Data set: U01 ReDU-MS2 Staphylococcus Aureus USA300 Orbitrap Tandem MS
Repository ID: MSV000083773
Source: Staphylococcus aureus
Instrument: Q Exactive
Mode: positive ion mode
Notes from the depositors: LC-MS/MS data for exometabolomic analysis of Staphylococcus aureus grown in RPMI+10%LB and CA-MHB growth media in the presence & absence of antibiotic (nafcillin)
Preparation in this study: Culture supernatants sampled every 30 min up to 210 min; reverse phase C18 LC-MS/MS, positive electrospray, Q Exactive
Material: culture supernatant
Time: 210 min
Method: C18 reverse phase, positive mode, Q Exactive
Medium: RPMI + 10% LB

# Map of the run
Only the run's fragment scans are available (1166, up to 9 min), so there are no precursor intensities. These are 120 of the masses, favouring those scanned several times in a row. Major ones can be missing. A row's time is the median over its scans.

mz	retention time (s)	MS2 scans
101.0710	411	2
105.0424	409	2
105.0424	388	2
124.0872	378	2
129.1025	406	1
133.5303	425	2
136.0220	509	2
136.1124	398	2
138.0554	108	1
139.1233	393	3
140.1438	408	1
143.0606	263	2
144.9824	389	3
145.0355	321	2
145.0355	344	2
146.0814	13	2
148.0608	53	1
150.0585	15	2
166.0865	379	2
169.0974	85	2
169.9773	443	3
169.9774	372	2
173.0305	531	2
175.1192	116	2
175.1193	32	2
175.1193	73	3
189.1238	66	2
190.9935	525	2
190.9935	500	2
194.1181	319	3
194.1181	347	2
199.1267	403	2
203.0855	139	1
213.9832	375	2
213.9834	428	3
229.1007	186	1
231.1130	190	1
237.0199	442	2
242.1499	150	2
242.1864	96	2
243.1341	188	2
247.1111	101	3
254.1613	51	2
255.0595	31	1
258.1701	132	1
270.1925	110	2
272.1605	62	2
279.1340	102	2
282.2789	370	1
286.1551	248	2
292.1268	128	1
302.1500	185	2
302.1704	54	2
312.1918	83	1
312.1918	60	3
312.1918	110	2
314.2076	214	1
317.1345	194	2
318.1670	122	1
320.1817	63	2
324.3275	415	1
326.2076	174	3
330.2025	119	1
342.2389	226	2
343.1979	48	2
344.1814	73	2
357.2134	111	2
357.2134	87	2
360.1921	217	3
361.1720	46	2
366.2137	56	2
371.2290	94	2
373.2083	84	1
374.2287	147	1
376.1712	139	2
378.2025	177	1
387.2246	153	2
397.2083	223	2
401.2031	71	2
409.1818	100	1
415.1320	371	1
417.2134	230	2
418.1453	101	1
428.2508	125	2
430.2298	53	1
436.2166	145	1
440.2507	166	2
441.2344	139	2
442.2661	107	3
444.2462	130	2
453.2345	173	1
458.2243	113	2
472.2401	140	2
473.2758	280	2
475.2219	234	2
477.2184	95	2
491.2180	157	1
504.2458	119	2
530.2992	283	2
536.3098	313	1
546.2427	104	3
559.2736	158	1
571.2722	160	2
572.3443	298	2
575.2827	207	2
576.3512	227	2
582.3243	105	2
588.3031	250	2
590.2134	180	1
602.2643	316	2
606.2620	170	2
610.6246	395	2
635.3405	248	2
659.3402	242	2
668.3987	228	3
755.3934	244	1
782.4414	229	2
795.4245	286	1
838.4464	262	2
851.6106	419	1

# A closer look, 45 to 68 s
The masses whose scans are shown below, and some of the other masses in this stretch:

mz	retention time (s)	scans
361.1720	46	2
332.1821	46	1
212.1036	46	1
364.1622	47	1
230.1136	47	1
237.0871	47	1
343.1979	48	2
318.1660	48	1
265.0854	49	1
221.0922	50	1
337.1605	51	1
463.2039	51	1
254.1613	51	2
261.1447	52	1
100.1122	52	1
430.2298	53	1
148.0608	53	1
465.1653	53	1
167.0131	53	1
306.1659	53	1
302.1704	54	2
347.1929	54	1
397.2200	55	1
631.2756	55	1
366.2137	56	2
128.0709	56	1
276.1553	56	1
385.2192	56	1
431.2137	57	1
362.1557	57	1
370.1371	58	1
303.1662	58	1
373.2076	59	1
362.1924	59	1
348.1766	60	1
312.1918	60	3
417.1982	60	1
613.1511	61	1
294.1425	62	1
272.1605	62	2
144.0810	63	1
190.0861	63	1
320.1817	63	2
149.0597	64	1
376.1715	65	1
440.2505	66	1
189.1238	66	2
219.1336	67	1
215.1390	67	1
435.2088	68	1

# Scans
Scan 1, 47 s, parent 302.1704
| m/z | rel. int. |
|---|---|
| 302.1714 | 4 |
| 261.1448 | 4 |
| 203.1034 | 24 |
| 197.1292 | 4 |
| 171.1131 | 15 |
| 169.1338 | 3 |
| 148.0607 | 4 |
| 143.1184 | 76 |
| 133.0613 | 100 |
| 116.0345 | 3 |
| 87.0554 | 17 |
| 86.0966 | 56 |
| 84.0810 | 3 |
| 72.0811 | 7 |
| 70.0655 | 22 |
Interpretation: By mass alone: 171.1131 C8H15N2O2+, 143.1184 C7H15N2O+, 87.0554 C3H7N2O+, 86.0966 C5H12N+, 72.0811 C4H10N+, 70.0655 C4H8N+. Often a marker: 86.0966 (leucine or isoleucine immonium), 70.0655 (proline immonium); isomers are possible. Formula candidates: C13H24N3O5+, score 0.09. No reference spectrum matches.

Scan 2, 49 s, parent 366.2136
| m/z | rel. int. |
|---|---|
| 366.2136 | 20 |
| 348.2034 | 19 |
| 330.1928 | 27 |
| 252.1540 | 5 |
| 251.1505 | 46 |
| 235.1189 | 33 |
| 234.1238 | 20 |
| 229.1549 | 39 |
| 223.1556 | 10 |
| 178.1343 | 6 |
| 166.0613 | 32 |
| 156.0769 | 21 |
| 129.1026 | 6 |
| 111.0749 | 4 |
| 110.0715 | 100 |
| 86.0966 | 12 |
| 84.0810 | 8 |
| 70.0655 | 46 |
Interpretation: C17H28N5O4+; most likely C17H27N5O4 as [M+H]+. No structure assigned.
Chance of each structure for C17H27N5O4 [M+H]+:
CC(C)CC(NC(=O)C1CCCN1C(=O)C(N)Cc1cnc[nH]1)C(=O)O: 0.28
CCC(C)C(NC(=O)C1CCCN1C(=O)C(N)Cc1cnc[nH]1)C(=O)O: 0.17
none of these: 0.55
Assigned peaks:
366.2136 = precursor
348.2034 = C17H26N5O3+ (loss of H2O)
330.1928 = C17H24N5O2+ (loss of 2 H2O)
251.1505 = C12H19N4O2+
235.1189 = C11H15N4O2+
234.1238 = C12H16N3O2+
229.1549 = C11H21N2O3+
223.1556 = C11H19N4O+
178.1343 = C10H16N3+
166.0613 = C7H8N3O2+
156.0769 = C6H10N3O2+
129.1026 = C6H13N2O+
110.0715 = C5H8N3+
86.0966 = C5H12N+
84.0810 = C5H10N+
70.0655 = C4H8N+

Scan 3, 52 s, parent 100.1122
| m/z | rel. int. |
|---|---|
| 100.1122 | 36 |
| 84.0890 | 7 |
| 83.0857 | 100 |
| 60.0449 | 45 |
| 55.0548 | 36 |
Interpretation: Composition C6H14N+; not identified further.
Assigned peaks:
100.1122 = precursor
83.0857 = C6H11+ (loss of NH3)
55.0548 = C4H7+ (loss of C2H7N)

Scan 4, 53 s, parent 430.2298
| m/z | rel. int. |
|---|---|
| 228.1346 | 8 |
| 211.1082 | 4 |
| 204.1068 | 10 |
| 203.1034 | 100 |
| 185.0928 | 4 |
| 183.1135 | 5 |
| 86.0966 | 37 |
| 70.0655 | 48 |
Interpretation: C18H32N5O7+; most likely C18H31N5O7 as [M+H]+. No structure assigned. Class: Polypeptides.
Chance of each structure for C18H31N5O7 [M+H]+:
CCC(C)C(N)C(=O)NC(CC(N)=O)C(=O)N1CCCC1C(=O)NC(CO)C(=O)O (in silico): 0.14
none of these: 0.86
Assigned peaks:
228.1346 = C10H18N3O3+
203.1034 = C8H15N2O4+
183.1135 = C9H15N2O2+
86.0966 = C5H12N+
70.0655 = C4H8N+

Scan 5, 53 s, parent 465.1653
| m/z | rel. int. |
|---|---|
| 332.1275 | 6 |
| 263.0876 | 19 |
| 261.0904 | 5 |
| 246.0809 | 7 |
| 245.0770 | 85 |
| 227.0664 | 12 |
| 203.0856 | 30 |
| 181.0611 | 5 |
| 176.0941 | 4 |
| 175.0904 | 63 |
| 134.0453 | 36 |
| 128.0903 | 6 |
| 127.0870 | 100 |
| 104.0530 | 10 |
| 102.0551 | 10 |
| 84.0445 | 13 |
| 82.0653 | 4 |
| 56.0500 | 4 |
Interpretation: C17H29N4O9S+; most likely C17H28N4O9S as [M+H]+. No structure assigned. Class: Polypeptides.
Chance of each structure for C17H28N4O9S [M+H]+:
CSCCC(NC(=O)C(C)N)C(=O)NC(CCC(=O)O)C(=O)NC(CC(=O)O)C(=O)O (in silico): 0.18
none of these: 0.82
Assigned peaks:
332.1275 = C13H22N3O5S+
263.0876 = C9H15N2O7+
261.0904 = C10H17N2O4S+
245.0770 = C9H13N2O6+
227.0664 = C9H11N2O5+
181.0611 = C8H9N2O3+
175.0904 = C7H15N2OS+
134.0453 = C4H8NO4+
127.0870 = C6H11N2O+
104.0530 = C4H10NS+
102.0551 = C4H8NO2+
84.0445 = C4H6NO+
82.0653 = C5H8N+
56.0500 = C3H6N+

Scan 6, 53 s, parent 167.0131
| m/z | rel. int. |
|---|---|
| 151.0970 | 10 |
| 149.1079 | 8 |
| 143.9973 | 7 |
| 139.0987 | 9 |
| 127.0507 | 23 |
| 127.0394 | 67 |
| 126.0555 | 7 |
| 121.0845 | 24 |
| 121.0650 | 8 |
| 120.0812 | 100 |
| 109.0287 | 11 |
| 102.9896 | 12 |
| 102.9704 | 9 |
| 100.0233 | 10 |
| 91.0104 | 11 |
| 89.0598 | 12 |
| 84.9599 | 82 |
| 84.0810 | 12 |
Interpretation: Formula: undetermined. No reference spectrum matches.

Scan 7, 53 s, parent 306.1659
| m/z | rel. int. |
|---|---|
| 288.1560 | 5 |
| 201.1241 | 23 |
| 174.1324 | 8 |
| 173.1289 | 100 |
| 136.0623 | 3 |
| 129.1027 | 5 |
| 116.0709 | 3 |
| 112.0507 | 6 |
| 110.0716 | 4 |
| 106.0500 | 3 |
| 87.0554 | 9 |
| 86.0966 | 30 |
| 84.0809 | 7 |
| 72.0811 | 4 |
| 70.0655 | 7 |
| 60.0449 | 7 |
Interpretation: C12H24N3O6+; most likely C12H23N3O6 as [M+H]+. No structure assigned. Class: Polypeptides.
Chance of each structure for C12H23N3O6 [M+H]+:
Ser-Leu-Ser, CC(C)CC(NC(=O)C(N)CO)C(=O)NC(CO)C(=O)O: 0.16
Ser-Ile-Ser, CCC(C)C(NC(=O)C(N)CO)C(=O)NC(CO)C(=O)O: 0.04
none of these: 0.80
Assigned peaks:
288.1560 = C12H22N3O5+ (loss of H2O)
201.1241 = C9H17N2O3+
173.1289 = C8H17N2O2+
129.1027 = C6H13N2O+
112.0507 = C4H6N3O+
110.0716 = C5H8N3+
87.0554 = C3H7N2O+
86.0966 = C5H12N+
84.0809 = C5H10N+
70.0655 = C4H8N+
60.0449 = C2H6NO+

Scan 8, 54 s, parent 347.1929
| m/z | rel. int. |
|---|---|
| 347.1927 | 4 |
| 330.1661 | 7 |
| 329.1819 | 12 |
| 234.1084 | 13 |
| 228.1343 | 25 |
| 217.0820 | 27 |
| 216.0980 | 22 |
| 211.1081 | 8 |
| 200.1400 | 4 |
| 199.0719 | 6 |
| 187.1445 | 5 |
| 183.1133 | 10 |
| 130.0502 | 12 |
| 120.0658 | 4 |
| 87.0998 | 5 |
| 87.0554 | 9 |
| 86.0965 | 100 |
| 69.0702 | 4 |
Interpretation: Tentatively Ile-Asn-Thr, CCC(C)C(N)C(=O)NC(CC(N)=O)C(=O)NC(C(=O)O)C(C)O or a related isomer (C14H26N4O6, [M+H]+). Class: Polypeptides.
Chance of each structure for C14H26N4O6 [M+H]+:
Ile-Asn-Thr, CCC(C)C(N)C(=O)NC(CC(N)=O)C(=O)NC(C(=O)O)C(C)O: 0.42
Leu-Asn-Thr, CC(C)CC(N)C(=O)NC(CC(N)=O)C(=O)NC(C(=O)O)C(C)O: 0.07
none of these: 0.51
Assigned peaks:
347.1927 = precursor
330.1661 = C14H24N3O6+ (loss of NH3)
329.1819 = C14H25N4O5+ (loss of H2O)
234.1084 = C8H16N3O5+
228.1343 = C10H18N3O3+
217.0820 = C8H13N2O5+
216.0980 = C8H14N3O4+
211.1081 = C10H15N2O3+
200.1400 = C9H18N3O2+
199.0719 = C8H11N2O4+
187.1445 = C9H19N2O2+
183.1133 = C9H15N2O2+
130.0502 = C5H8NO3+
120.0658 = C4H10NO3+
87.0554 = C3H7N2O+
86.0965 = C5H12N+
69.0702 = C5H9+

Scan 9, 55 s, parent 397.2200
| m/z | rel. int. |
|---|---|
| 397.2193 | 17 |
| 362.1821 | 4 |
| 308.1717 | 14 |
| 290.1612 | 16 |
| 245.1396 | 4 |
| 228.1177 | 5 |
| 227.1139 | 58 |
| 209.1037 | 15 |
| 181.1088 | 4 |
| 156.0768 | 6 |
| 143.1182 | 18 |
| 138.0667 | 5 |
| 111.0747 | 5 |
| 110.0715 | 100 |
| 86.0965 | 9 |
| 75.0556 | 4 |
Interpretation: C17H29N6O5+; most likely C17H28N6O5 as [M+H]+. No structure assigned. Class: Polypeptides.
Chance of each structure for C17H28N6O5 [M+H]+:
CC(C)CC(NC(=O)CN)C(=O)NC(Cc1cnc[nH]1)C(=O)NC(C)C(=O)O (in silico): 0.12
CCC(C)C(NC(=O)CN)C(=O)NC(Cc1cnc[nH]1)C(=O)NC(C)C(=O)O (in silico): 0.10
none of these: 0.78
Assigned peaks:
397.2193 = precursor
362.1821 = C17H24N5O4+ (loss of H2O + NH3)
308.1717 = C14H22N5O3+ (loss of C3H7NO2)
290.1612 = C14H20N5O2+
227.1139 = C9H15N4O3+
209.1037 = C9H13N4O2+
156.0768 = C6H10N3O2+
143.1182 = C7H15N2O+
138.0667 = C6H8N3O+
110.0715 = C5H8N3+
86.0965 = C5H12N+
75.0556 = C2H7N2O+

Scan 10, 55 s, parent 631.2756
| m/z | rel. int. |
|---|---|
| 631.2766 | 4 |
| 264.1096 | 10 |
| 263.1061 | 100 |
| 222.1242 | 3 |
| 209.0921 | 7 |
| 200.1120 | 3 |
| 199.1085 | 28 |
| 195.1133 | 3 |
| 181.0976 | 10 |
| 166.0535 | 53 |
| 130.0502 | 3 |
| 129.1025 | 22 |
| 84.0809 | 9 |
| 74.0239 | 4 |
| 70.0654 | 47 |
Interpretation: Composition C26H43N6O10S+; not identified further.
Assigned peaks:
631.2766 = precursor
263.1061 = C10H19N2O4S+
209.0921 = C10H13N2O3+
199.1085 = C9H15N2O3+
181.0976 = C9H13N2O2+
166.0535 = C5H12NO3S+
129.1025 = C6H13N2O+
84.0809 = C5H10N+
74.0239 = C2H4NO2+
70.0654 = C4H8N+

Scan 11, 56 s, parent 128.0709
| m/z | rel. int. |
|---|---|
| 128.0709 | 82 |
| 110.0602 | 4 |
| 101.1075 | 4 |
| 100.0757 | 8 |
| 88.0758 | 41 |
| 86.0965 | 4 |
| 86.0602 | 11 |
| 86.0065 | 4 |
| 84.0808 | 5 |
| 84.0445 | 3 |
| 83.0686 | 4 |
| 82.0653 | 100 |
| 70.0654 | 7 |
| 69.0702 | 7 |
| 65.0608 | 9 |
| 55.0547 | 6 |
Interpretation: C6H10NO2+; most likely C6H9NO2 as [M+H]+. No structure assigned. Class: Carboxylic acids and derivatives.
Chance of each structure for C6H9NO2 [M+H]+:
2,3,4,5-tetrahydropyridine-2-carboxylic acid, O=C(O)C1CCCC=N1: 0.11
4-methyl-2,3-dihydro-1H-pyrrole-2-carboxylic acid, CC1=CNC(C(=O)O)C1: 0.06
none of these: 0.83
Assigned peaks:
128.0709 = precursor
110.0602 = C6H8NO+ (loss of H2O)
100.0757 = C5H10NO+ (loss of CO)
86.0602 = C4H8NO+ (loss of C2H2O)
84.0808 = C5H10N+ (loss of CO2)
82.0653 = C5H8N+ (loss of CH2O2)
70.0654 = C4H8N+ (loss of C2H2O2)
69.0702 = C5H9+ (loss of CHNO2)
55.0547 = C4H7+ (loss of C2H3NO2)

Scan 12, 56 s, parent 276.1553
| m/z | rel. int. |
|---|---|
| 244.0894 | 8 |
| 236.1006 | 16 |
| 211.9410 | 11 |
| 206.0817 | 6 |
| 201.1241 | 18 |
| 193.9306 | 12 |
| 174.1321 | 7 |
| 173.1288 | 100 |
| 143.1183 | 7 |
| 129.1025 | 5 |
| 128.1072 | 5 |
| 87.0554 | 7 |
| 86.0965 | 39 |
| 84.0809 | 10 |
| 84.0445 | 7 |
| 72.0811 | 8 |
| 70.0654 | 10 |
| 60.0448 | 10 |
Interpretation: C11H22N3O5+; most likely C11H21N3O5 as [M+H]+. No structure assigned.
Assigned peaks:
201.1241 = C9H17N2O3+ (loss of C2H5NO2)
173.1288 = C8H17N2O2+
143.1183 = C7H15N2O+
129.1025 = C6H13N2O+
128.1072 = C7H14NO+
87.0554 = C3H7N2O+
86.0965 = C5H12N+
84.0809 = C5H10N+
84.0445 = C4H6NO+
72.0811 = C4H10N+
70.0654 = C4H8N+
60.0448 = C2H6NO+

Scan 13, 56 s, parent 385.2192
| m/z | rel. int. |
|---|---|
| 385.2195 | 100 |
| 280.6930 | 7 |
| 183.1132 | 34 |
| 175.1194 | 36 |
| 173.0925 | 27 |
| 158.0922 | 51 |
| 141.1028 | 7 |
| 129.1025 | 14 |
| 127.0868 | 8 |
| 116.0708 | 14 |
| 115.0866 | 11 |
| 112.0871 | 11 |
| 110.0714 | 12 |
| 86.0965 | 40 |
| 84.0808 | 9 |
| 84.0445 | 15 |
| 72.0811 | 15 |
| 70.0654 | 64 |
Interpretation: C16H29N6O5+; most likely C16H28N6O5 as [M+H]+. No structure assigned. Class: Polypeptides.
Chance of each structure:
PyroGlu-Val-Arg, CC(C)C(NC(=O)C1CCC(=O)N1)C(=O)NC(CCCN=C(N)N)C(=O)O as [M+H]+: 0.44
glutamylvalylarginine, CC(C)C(NC(=O)C(N)CCC(=O)O)C(=O)NC(CCCN=C(N)N)C(=O)O as [M+H-H2O]+: 0.13
none of these: 0.43
Assigned peaks:
385.2195 = precursor
183.1132 = C9H15N2O2+
175.1194 = C6H15N4O2+
173.0925 = C7H13N2O3+
158.0922 = C6H12N3O2+
141.1028 = C7H13N2O+
129.1025 = C6H13N2O+
127.0868 = C6H11N2O+
116.0708 = C5H10NO2+
115.0866 = C5H11N2O+
112.0871 = C5H10N3+
110.0714 = C5H8N3+
86.0965 = C5H12N+
84.0808 = C5H10N+
84.0445 = C4H6NO+
72.0811 = C4H10N+
70.0654 = C4H8N+

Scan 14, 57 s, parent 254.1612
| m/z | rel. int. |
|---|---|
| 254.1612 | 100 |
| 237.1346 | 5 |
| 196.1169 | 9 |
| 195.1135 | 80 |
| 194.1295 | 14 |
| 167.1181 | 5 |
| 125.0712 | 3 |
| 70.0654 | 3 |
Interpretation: Tentatively Verpacamide A, NC(N)=NCCCC1NC(=O)C2CCCN2C1=O or a related isomer (C11H19N5O2, [M+H]+). Class: Carboxylic acids and derivatives.
Assigned peaks:
254.1612 = precursor
237.1346 = C11H17N4O2+ (loss of NH3)
195.1135 = C10H15N2O2+ (loss of CH5N3)
194.1295 = C10H16N3O+ (loss of CH4N2O)
167.1181 = C9H15N2O+ (loss of C2H5N3O)

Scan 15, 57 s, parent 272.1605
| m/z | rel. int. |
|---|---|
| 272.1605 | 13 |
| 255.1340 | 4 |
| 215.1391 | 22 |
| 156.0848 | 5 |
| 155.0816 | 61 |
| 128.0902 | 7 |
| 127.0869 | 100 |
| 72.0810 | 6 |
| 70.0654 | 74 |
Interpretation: Composition C12H22N3O4+; not identified further. Class: Polypeptides.
Assigned peaks:
272.1605 = precursor
215.1391 = C10H19N2O3+ (loss of C2H3NO)
155.0816 = C7H11N2O2+
127.0869 = C6H11N2O+
72.0810 = C4H10N+
70.0654 = C4H8N+

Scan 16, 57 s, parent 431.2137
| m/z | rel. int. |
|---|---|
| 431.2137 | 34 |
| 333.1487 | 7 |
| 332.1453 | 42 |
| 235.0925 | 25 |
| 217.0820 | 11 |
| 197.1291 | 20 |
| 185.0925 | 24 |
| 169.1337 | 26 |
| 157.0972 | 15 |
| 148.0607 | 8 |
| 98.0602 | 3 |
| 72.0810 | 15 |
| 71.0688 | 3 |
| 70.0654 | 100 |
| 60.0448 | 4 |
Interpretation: C18H31N4O8+; most likely C18H30N4O8 as [M+H]+. No structure assigned. Class: Polypeptides.
Chance of each structure for C18H30N4O8 [M+H]+:
CC(C)C(N)C(=O)N1CCCC1C(=O)NC(CO)C(=O)NC(CCC(=O)O)C(=O)O (in silico): 0.20
none of these: 0.80
Assigned peaks:
431.2137 = precursor
332.1453 = C13H22N3O7+ (loss of C5H9NO)
235.0925 = C8H15N2O6+
217.0820 = C8H13N2O5+
197.1291 = C10H17N2O2+
185.0925 = C8H13N2O3+
169.1337 = C9H17N2O+
157.0972 = C7H13N2O2+
148.0607 = C5H10NO4+
72.0810 = C4H10N+
70.0654 = C4H8N+

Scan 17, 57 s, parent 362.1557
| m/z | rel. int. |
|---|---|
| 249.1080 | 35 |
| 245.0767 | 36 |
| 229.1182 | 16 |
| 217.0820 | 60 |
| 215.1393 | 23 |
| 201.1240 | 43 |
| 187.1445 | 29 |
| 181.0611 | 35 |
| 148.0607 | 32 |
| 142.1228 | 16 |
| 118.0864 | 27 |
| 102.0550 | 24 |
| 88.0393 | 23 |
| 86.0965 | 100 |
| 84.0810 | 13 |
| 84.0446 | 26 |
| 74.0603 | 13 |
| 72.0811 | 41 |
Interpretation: C14H24N3O8+; most likely C14H23N3O8 as [M+H]+. No structure assigned.
Assigned peaks:
249.1080 = C9H17N2O6+
245.0767 = C9H13N2O6+
229.1182 = C10H17N2O4+
217.0820 = C8H13N2O5+
215.1393 = C10H19N2O3+
201.1240 = C9H17N2O3+
187.1445 = C9H19N2O2+
181.0611 = C8H9N2O3+
148.0607 = C5H10NO4+
142.1228 = C8H16NO+
118.0864 = C5H12NO2+
102.0550 = C4H8NO2+
88.0393 = C3H6NO2+
86.0965 = C5H12N+
84.0810 = C5H10N+
84.0446 = C4H6NO+
74.0603 = C3H8NO+
72.0811 = C4H10N+

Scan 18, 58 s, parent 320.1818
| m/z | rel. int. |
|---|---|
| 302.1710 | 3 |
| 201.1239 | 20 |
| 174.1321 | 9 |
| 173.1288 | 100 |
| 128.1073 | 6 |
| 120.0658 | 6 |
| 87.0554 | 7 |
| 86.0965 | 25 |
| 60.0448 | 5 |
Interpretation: C13H26N3O6+; most likely C13H25N3O6 as [M+H]+. No structure assigned. Class: Polypeptides.
Chance of each structure for C13H25N3O6 [M+H]+:
Ser-Ile-Thr, CCC(C)C(NC(=O)C(N)CO)C(=O)NC(C(=O)O)C(C)O: 0.43
Ser-Leu-Thr, CC(C)CC(NC(=O)C(N)CO)C(=O)NC(C(=O)O)C(C)O: 0.07
none of these: 0.50
Assigned peaks:
201.1239 = C9H17N2O3+
173.1288 = C8H17N2O2+
128.1073 = C7H14NO+
120.0658 = C4H10NO3+
87.0554 = C3H7N2O+
86.0965 = C5H12N+
60.0448 = C2H6NO+

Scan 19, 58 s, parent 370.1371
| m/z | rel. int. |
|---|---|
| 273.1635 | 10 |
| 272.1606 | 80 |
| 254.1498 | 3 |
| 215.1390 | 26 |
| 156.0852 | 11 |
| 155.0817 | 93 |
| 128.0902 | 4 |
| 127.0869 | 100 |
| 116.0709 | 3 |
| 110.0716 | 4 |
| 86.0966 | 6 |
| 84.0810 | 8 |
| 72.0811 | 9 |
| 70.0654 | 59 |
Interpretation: Ion formula probably C12H25N3O8P+.
Assigned peaks:
272.1606 = C12H22N3O4+ (loss of H3PO4)
215.1390 = C10H19N2O3+
155.0817 = C7H11N2O2+
127.0869 = C6H11N2O+
86.0966 = C5H12N+
84.0810 = C5H10N+
72.0811 = C4H10N+
70.0654 = C4H8N+

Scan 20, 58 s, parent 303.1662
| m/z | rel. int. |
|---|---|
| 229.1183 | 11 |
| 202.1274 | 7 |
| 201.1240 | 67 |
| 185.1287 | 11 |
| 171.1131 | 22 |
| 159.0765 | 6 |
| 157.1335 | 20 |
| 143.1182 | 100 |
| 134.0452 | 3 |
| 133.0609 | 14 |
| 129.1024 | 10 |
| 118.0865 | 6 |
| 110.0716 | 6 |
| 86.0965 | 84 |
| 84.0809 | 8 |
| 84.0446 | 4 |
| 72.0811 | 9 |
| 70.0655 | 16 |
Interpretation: C12H23N4O5+; most likely C12H22N4O5 as [M+H]+. No structure assigned. Class: Polypeptides.
Assigned peaks:
229.1183 = C10H17N2O4+ (loss of C2H6N2O)
201.1240 = C9H17N2O3+
185.1287 = C9H17N2O2+
171.1131 = C8H15N2O2+
159.0765 = C6H11N2O3+
157.1335 = C8H17N2O+
143.1182 = C7H15N2O+
133.0609 = C4H9N2O3+
129.1024 = C6H13N2O+
118.0865 = C5H12NO2+
110.0716 = C5H8N3+
86.0965 = C5H12N+
84.0809 = C5H10N+
72.0811 = C4H10N+
70.0655 = C4H8N+

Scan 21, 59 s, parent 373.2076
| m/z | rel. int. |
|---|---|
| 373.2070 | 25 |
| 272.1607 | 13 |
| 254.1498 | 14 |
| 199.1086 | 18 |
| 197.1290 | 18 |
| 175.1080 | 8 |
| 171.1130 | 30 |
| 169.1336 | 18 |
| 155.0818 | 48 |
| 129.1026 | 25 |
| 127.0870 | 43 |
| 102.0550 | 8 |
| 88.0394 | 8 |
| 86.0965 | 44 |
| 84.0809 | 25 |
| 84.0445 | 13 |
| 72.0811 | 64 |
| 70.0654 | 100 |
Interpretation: C16H29N4O6+; most likely C16H28N4O6 as [M+H]+. No structure assigned.
Assigned peaks:
373.2070 = precursor
272.1607 = C12H22N3O4+
254.1498 = C12H20N3O3+
199.1086 = C9H15N2O3+
197.1290 = C10H17N2O2+
175.1080 = C7H15N2O3+
171.1130 = C8H15N2O2+
169.1336 = C9H17N2O+
155.0818 = C7H11N2O2+
129.1026 = C6H13N2O+
127.0870 = C6H11N2O+
102.0550 = C4H8NO2+
88.0394 = C3H6NO2+
86.0965 = C5H12N+
84.0809 = C5H10N+
84.0445 = C4H6NO+
72.0811 = C4H10N+
70.0654 = C4H8N+

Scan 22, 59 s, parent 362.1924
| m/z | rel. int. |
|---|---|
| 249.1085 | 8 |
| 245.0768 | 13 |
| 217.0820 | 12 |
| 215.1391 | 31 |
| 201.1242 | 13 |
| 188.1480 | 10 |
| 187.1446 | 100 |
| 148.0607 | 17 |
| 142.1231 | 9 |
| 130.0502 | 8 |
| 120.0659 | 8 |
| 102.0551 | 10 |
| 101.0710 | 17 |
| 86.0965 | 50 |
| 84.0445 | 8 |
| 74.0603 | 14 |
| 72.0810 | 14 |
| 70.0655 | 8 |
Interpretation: C15H28N3O7+; most likely C15H27N3O7 as [M+H]+. No structure assigned. Class: Polypeptides.
Chance of each structure for C15H27N3O7 [M+H]+:
Leu-Thr-Glu, CC(C)CC(N)C(=O)NC(C(=O)NC(CCC(=O)O)C(=O)O)C(C)O: 0.12
Ile-Thr-Glu, CCC(C)C(N)C(=O)NC(C(=O)NC(CCC(=O)O)C(=O)O)C(C)O: 0.09
none of these: 0.79
Assigned peaks:
249.1085 = C9H17N2O6+
245.0768 = C9H13N2O6+
217.0820 = C8H13N2O5+
215.1391 = C10H19N2O3+
201.1242 = C9H17N2O3+
187.1446 = C9H19N2O2+
148.0607 = C5H10NO4+
142.1231 = C8H16NO+
130.0502 = C5H8NO3+
120.0659 = C4H10NO3+
102.0551 = C4H8NO2+
101.0710 = C4H9N2O+
86.0965 = C5H12N+
84.0445 = C4H6NO+
74.0603 = C3H8NO+
72.0810 = C4H10N+
70.0655 = C4H8N+

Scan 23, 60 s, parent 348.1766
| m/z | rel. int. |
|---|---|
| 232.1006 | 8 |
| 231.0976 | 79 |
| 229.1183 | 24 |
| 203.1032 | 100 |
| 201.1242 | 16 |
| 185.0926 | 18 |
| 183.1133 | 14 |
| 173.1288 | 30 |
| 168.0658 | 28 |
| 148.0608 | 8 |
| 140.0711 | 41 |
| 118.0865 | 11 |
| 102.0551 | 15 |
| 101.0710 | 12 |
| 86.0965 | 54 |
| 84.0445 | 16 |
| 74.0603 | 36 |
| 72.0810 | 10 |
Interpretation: C14H26N3O7+; most likely C14H25N3O7 as [M+H]+. No structure assigned.
Chance of each structure for C14H25N3O7 [M+H]+:
Thr-Glu-Val, CC(C)C(NC(=O)C(CCC(=O)O)NC(=O)C(N)C(C)O)C(=O)O: 0.16
Ile-Asp-Thr, CCC(C)C(N)C(=O)NC(CC(=O)O)C(=O)NC(C(=O)O)C(C)O: 0.03
none of these: 0.81
Assigned peaks:
231.0976 = C9H15N2O5+
229.1183 = C10H17N2O4+
203.1032 = C8H15N2O4+
201.1242 = C9H17N2O3+
185.0926 = C8H13N2O3+
183.1133 = C9H15N2O2+
173.1288 = C8H17N2O2+
168.0658 = C8H10NO3+
148.0608 = C5H10NO4+
140.0711 = C7H10NO2+
118.0865 = C5H12NO2+
102.0551 = C4H8NO2+
101.0710 = C4H9N2O+
86.0965 = C5H12N+
84.0445 = C4H6NO+
74.0603 = C3H8NO+
72.0810 = C4H10N+

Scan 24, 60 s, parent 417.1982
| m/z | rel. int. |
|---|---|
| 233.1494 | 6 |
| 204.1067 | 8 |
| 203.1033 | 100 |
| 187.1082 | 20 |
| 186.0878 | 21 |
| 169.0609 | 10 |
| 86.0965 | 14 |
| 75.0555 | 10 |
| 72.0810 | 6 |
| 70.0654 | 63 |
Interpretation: C17H29N4O8+; most likely C17H28N4O8 as [M+H]+. No structure assigned. Class: Polypeptides.
Chance of each structure for C17H28N4O8 [M+H]+:
CC(C)C(NC(=O)C(N)CC(=O)O)C(=O)N1CCCC1C(=O)NC(CO)C(=O)O (in silico): 0.16
none of these: 0.84
Assigned peaks:
233.1494 = C10H21N2O4+
203.1033 = C8H15N2O4+
187.1082 = C8H15N2O3+
186.0878 = C7H12N3O3+
169.0609 = C7H9N2O3+
86.0965 = C5H12N+
75.0555 = C2H7N2O+
72.0810 = C4H10N+
70.0654 = C4H8N+

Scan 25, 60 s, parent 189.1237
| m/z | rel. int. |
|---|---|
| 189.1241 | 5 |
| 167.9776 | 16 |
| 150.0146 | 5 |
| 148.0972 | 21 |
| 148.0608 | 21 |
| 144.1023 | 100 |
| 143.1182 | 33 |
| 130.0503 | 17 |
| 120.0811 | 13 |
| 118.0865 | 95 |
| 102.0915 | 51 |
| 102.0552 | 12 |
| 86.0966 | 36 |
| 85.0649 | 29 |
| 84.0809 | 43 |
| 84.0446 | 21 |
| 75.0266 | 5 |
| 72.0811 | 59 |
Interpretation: C8H17N2O3+; most likely C8H16N2O3 as [M+H]+. No structure assigned. Class: Carboxylic acids and derivatives.
Assigned peaks:
189.1241 = precursor
148.0972 = C6H14NO3+ (loss of C2H3N)
144.1023 = C7H14NO2+ (loss of CH3NO)
143.1182 = C7H15N2O+ (loss of CH2O2)
130.0503 = C5H8NO3+ (loss of C3H9N)
118.0865 = C5H12NO2+ (loss of C3H5NO)
102.0915 = C5H12NO+ (loss of C3H5NO2)
102.0552 = C4H8NO2+ (loss of C4H9NO)
86.0966 = C5H12N+
85.0649 = C5H9O+
84.0809 = C5H10N+
84.0446 = C4H6NO+
72.0811 = C4H10N+

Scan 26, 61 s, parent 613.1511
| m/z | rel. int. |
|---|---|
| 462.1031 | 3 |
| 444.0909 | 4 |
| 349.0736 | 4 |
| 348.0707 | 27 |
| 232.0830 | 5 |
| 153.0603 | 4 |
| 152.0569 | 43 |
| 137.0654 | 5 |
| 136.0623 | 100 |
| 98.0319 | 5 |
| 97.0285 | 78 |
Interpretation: C20H26N10O11P+; most likely C20H25N10O11P as [M+H]+. No structure assigned. Class: Purine nucleotides.
Chance of each structure for C20H25N10O11P [M+H]+:
Nc1nc2c(ncn2C2OC(CO)C(OP(=O)(O)OCC3OC(n4cnc5c(N)ncnc54)C(O)C3O)C2O)c(=O)[nH]1: 0.14
Nc1nc2c(ncn2C2OC(CO)C(O)C2OP(=O)(O)OCC2OC(n3cnc4c(N)ncnc43)C(O)C2O)c(=O)[nH]1: 0.10
Nc1nc2c(ncn2C2OC(COP(=O)(O)OC3C(CO)OC(n4cnc5c(N)ncnc54)C3O)C(O)C2O)c(=O)[nH]1: 0.08
none of these: 0.68
Assigned peaks:
152.0569 = C5H6N5O+
136.0623 = C5H6N5+
97.0285 = C5H5O2+

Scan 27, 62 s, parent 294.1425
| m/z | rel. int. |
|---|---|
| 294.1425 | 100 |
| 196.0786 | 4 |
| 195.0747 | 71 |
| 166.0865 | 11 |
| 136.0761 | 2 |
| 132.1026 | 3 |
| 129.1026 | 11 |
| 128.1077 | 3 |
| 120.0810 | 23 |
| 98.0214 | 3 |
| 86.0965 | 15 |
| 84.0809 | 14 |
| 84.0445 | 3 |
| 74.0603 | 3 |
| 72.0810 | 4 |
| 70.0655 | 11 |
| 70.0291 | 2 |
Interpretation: Tentatively Gly-Pro-Val, CC(C)C(NC(=O)C1CCCN1C(=O)CN)C(=O)O or a related isomer (C12H21N3O4, [M+Na]+). Class: Polypeptides. Another ion of the same compound would help confirm this.
Assigned peaks:
294.1425 = precursor
195.0747 = C7H12N2NaO3+ (loss of C5H9NO)
166.0865 = C9H12NO2+
129.1026 = C6H13N2O+
120.0810 = C8H10N+
98.0214 = C2H5NNaO2+
86.0965 = C5H12N+
84.0809 = C5H10N+
84.0445 = C4H6NO+
74.0603 = C3H8NO+
72.0810 = C4H10N+
70.0655 = C4H8N+

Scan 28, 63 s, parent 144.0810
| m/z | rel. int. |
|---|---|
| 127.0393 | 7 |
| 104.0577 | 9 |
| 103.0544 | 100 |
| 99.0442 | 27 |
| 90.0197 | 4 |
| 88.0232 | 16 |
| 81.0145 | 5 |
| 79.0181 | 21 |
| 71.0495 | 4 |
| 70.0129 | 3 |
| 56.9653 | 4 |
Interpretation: Ion formula probably C10H10N+. Possibly formed in the source.
Assigned peaks:
103.0544 = C8H7+ (loss of C2H3N)

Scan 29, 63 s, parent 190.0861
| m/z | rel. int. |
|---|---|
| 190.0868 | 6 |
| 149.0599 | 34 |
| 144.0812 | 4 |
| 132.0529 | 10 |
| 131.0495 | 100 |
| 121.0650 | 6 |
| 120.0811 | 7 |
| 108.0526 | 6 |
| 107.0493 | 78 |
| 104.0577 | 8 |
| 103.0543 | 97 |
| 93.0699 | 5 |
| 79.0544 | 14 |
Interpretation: Composition C11H12NO2+; not identified further.
Assigned peaks:
190.0868 = precursor
149.0599 = C9H9O2+ (loss of C2H3N)
144.0812 = C10H10N+ (loss of CH2O2)
131.0495 = C9H7O+ (loss of C2H5NO)
121.0650 = C8H9O+ (loss of C3H3NO)
120.0811 = C8H10N+ (loss of C3H2O2)
107.0493 = C7H7O+ (loss of C4H5NO)
103.0543 = C8H7+ (loss of C3H5NO2)
93.0699 = C7H9+ (loss of C4H3NO2)
79.0544 = C6H7+

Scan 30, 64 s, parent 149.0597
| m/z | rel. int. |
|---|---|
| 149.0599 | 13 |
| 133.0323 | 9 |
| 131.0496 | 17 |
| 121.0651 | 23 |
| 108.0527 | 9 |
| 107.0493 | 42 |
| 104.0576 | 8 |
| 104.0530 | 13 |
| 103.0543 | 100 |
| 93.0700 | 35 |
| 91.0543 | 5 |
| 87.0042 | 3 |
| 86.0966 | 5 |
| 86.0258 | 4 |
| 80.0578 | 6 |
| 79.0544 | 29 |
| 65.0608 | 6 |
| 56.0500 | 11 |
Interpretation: C9H9O2+; most likely C9H8O2 as [M+H]+. No structure assigned.
Assigned peaks:
149.0599 = precursor
131.0496 = C9H7O+ (loss of H2O)
121.0651 = C8H9O+ (loss of CO)
107.0493 = C7H7O+ (loss of C2H2O)
103.0543 = C8H7+ (loss of CH2O2)
93.0700 = C7H9+ (loss of C2O2)
91.0543 = C7H7+ (loss of C2H2O2)
79.0544 = C6H7+ (loss of C3H2O2)

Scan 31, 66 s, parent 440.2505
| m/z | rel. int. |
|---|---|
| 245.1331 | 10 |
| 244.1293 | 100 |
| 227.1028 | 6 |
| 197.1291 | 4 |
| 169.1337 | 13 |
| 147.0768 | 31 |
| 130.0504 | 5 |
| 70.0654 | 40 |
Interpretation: C20H34N5O6+; most likely C20H33N5O6 as [M+H]+. No structure assigned. Class: Polypeptides.
Chance of each structure for C20H33N5O6 [M+H]+:
CC(C)C(NC(=O)C1CCCN1)C(=O)N1CCCC1C(=O)NC(CCC(N)=O)C(=O)O (in silico): 0.22
none of these: 0.78
Assigned peaks:
244.1293 = C10H18N3O4+
227.1028 = C10H15N2O4+
169.1337 = C9H17N2O+
147.0768 = C5H11N2O3+
130.0504 = C5H8NO3+
70.0654 = C4H8N+

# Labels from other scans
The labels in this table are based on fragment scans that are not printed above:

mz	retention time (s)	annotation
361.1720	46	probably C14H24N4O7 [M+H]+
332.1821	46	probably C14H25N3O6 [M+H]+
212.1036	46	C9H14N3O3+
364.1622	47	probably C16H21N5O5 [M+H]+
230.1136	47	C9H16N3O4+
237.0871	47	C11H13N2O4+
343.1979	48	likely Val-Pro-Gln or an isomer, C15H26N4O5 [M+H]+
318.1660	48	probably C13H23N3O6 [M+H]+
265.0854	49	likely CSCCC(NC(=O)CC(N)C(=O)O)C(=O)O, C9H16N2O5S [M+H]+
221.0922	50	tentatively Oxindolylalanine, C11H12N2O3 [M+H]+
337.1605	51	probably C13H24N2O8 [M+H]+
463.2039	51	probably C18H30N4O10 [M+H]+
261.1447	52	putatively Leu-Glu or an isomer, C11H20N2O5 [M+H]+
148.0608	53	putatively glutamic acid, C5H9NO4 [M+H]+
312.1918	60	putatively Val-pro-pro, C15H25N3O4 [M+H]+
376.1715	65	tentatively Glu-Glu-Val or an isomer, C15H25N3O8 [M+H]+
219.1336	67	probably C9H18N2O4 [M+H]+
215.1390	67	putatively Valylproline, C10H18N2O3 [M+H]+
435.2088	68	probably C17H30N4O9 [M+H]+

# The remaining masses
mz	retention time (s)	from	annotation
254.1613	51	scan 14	tentatively Verpacamide A or an isomer, C11H19N5O2 [M+H]+
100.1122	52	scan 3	C6H14N+
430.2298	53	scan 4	probably C18H31N5O7 [M+H]+
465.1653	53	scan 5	probably C17H28N4O9S [M+H]+
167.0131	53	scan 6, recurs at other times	unassigned (perhaps background, or a peak's tail)
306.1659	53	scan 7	probably C12H23N3O6 [M+H]+
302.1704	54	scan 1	unassigned
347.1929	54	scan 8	tentatively Ile-Asn-Thr or an isomer, C14H26N4O6 [M+H]+
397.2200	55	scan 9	probably C17H28N6O5 [M+H]+
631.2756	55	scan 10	C26H43N6O10S+
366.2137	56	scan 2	probably C17H27N5O4 [M+H]+
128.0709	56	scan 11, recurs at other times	probably C6H9NO2 [M+H]+ (perhaps background, or a peak's tail)
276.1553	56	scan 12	probably C11H21N3O5 [M+H]+
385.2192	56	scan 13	probably C16H28N6O5 [M+H]+
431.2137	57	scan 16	probably C18H30N4O8 [M+H]+
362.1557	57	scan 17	probably C14H23N3O8 [M+H]+
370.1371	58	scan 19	tentatively C12H25N3O8P+
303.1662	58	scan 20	probably C12H22N4O5 [M+H]+
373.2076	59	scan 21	probably C16H28N4O6 [M+H]+
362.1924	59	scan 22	probably C15H27N3O7 [M+H]+
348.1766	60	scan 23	probably C14H25N3O7 [M+H]+
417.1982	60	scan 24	probably C17H28N4O8 [M+H]+
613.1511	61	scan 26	probably C20H25N10O11P [M+H]+
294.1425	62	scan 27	tentatively Gly-Pro-Val or an isomer, C12H21N3O4 [M+Na]+
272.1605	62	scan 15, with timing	probably [M+H]+ of the molecule that gives 294.1425 (tentatively Gly-Pro-Val or an isomer)
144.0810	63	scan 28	tentatively C10H10N+
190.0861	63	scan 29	C11H12NO2+
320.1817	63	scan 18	probably C13H25N3O6 [M+H]+
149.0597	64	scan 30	probably C9H8O2 [M+H]+
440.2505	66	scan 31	probably C20H33N5O6 [M+H]+
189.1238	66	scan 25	probably C8H16N2O3 [M+H]+

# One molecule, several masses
- At 62 s, 2 masses probably come from one molecule, tentatively Gly-Pro-Val or an isomer (C12H21N3O4): 294.1425 [M+Na]+ and 272.1605 [M+H]+.